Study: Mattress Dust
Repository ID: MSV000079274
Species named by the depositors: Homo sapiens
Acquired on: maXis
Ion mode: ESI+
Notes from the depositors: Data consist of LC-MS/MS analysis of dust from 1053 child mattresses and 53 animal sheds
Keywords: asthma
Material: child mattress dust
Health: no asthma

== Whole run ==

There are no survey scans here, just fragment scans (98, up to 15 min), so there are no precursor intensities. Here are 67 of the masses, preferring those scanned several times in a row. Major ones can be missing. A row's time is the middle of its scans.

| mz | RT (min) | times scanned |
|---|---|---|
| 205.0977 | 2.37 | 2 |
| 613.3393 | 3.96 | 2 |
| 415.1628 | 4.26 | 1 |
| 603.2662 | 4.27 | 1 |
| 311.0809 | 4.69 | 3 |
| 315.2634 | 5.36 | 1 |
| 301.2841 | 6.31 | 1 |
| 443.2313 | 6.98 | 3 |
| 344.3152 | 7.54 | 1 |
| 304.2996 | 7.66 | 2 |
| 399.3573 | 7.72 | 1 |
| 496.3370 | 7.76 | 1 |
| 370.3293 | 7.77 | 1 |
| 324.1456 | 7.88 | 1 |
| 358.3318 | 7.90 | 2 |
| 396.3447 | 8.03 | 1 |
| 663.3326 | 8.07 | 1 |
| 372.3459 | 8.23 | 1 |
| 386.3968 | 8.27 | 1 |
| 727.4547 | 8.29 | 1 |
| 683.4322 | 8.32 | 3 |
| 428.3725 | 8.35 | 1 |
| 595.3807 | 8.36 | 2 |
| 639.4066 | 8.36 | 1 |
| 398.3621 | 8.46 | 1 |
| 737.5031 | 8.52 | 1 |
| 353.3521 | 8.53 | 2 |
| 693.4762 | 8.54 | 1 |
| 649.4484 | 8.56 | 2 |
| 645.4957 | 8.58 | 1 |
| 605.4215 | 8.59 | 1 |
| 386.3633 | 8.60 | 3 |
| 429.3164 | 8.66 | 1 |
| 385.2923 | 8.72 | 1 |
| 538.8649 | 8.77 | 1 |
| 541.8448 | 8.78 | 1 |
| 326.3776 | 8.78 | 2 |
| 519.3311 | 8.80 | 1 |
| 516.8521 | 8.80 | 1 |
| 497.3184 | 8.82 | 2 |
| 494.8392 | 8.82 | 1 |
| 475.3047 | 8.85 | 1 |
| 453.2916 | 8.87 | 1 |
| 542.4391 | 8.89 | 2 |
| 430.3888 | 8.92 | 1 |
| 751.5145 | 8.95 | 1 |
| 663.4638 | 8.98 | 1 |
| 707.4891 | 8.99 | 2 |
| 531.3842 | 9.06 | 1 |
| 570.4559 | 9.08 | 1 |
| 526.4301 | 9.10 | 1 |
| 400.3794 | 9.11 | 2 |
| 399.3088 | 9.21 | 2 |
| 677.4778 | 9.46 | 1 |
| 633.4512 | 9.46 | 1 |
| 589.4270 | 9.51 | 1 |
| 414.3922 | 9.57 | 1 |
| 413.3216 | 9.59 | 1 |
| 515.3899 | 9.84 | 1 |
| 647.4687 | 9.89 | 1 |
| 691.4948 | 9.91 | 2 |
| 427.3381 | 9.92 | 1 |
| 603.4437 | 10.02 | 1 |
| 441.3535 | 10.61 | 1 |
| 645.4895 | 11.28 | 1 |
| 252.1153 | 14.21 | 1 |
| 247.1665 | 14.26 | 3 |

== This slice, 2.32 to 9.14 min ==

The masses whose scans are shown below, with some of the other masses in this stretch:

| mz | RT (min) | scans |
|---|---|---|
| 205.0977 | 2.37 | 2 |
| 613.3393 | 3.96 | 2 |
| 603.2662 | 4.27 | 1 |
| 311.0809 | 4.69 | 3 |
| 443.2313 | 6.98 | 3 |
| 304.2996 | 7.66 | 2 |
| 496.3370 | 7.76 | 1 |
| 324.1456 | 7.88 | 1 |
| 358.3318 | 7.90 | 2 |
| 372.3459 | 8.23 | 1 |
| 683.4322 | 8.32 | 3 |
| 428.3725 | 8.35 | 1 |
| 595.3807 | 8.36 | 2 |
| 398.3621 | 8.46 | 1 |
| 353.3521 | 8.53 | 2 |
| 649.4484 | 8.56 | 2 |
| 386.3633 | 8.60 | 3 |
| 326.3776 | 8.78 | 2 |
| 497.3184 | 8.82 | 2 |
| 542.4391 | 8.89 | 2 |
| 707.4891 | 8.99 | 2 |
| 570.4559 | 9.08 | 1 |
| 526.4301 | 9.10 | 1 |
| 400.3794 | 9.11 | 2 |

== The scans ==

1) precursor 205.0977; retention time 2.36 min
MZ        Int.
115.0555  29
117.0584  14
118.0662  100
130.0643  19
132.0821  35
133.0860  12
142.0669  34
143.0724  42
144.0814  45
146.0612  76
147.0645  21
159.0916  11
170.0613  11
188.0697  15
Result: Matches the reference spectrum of Tryptophan. Formula C11H12N2O2, ion [M+H]+, structure c1cccc2[nH]cc(CC(N)C(=O)O)c12.

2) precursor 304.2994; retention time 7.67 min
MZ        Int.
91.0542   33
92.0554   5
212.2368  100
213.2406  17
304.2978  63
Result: [M]+ of C21H38N: Benzododecinium, CCCCCCCCCCCC[N+](C)(C)Cc1ccccc1, or an isomer much like it. Likely class: Benzene and substituted derivatives.

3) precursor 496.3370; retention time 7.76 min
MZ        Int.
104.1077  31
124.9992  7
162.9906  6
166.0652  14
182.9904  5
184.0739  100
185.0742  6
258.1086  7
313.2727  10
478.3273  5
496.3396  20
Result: LPC 16:0, C24H50NO7P, [M+H]+; lysophosphatidylcholine by its class-specific fragments.

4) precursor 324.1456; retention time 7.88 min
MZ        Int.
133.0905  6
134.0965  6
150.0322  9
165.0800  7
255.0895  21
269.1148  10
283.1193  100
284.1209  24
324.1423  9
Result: Tentative: C.I. Disperse Orange 25 (C17H17N5O2, [M+H]+), CCN(CCC#N)c1ccc(N=Nc2ccc([N+](=O)[O-])cc2)cc1, or a close isomer.

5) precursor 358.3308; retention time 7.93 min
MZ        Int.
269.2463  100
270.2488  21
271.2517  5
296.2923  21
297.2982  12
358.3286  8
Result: Composition C21H44NO3+; not identified further.

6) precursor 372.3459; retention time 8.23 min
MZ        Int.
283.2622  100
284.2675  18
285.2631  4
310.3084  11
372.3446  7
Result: Composition C22H46NO3+; not identified further.

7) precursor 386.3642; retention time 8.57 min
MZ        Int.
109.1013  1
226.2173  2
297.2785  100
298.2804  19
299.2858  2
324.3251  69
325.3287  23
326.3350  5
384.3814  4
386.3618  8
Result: Fragments: 324.3251 C21H42NO+, 297.2785 C19H37O2+. Composition C23H48NO3+; not identified further. Likely class: Fatty Acyls.

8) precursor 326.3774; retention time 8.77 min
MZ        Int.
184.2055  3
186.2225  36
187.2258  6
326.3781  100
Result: [M]+ of C22H48N: Didecyl-dimethylammonium, CCCCCCCCCC[N+](C)(C)CCCCCCCCCC, or an isomer much like it.

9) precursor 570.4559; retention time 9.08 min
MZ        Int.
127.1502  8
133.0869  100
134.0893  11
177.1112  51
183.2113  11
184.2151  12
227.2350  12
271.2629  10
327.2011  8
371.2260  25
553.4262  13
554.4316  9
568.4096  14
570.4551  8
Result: Fragment formulas: 553.4262 C29H61O9+, 371.2260 C16H35O9+, 177.1112 C8H17O4+, 133.0869 C6H13O3+. Likely formula C29H60O9 ([M+NH4]+, ion C29H64NO9+). Likely class: Organooxygen compounds.
Ranked candidates for C29H60O9 [M+NH4]+:
  CCCCCCCCCCCCCOCCOCCOCCOCCOCCOCCOCCOCCO (0.28)
  CC(C)CCCCCCCCCCOCCOCCOCCOCCOCCOCCOCCOCCO (0.10)
  other (0.62)

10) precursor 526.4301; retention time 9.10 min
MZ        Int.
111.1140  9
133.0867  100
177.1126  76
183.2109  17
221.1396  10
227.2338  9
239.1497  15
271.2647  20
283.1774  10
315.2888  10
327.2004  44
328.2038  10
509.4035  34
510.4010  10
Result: Likely formula C27H56O8 ([M+NH4]+, ion C27H60NO8+).
Ranked candidates for C27H56O8 [M+NH4]+:
  CCCCCCCCCCCCCOCCOCCOCCOCCOCCOCCOCCO (0.23)
  CC(C)CCCCCCCCCCOCCOCCOCCOCCOCCOCCOCCO (0.15)
  other (0.62)

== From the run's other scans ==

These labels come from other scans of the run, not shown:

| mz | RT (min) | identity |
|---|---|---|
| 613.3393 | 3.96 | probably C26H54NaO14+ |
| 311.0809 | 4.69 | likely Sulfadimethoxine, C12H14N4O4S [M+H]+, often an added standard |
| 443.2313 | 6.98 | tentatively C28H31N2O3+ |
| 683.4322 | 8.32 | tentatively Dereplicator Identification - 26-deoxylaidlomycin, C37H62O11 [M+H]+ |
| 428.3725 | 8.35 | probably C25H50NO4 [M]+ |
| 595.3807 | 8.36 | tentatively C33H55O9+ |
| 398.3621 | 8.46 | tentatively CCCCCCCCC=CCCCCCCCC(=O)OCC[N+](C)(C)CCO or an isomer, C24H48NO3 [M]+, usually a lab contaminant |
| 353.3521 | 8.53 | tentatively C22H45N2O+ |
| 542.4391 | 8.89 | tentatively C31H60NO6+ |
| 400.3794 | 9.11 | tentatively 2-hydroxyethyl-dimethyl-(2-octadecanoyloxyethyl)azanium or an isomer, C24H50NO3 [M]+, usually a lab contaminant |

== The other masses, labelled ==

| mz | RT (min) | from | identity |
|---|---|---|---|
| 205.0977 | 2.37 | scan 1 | putatively Tryptophan, C11H12N2O2 [M+H]+ |
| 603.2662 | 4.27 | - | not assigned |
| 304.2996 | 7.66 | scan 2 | Benzododecinium or an isomer, C21H38N [M]+, usually a lab contaminant |
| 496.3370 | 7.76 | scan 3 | LPC 16:0, C24H50NO7P [M+H]+ |
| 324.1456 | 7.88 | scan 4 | tentatively C.I. Disperse Orange 25 or an isomer, C17H17N5O2 [M+H]+, usually a lab contaminant |
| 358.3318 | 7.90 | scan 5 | C21H44NO3+ |
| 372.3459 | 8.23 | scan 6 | C22H46NO3+ |
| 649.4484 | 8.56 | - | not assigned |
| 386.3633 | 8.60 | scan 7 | C23H48NO3+ |
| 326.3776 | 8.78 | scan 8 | Didecyl-dimethylammonium or an isomer, C22H48N [M]+, usually a lab contaminant |
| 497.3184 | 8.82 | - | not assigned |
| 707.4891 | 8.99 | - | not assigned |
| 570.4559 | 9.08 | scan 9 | probably C29H60O9 [M+NH4]+ |
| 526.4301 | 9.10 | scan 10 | probably C27H56O8 [M+NH4]+ |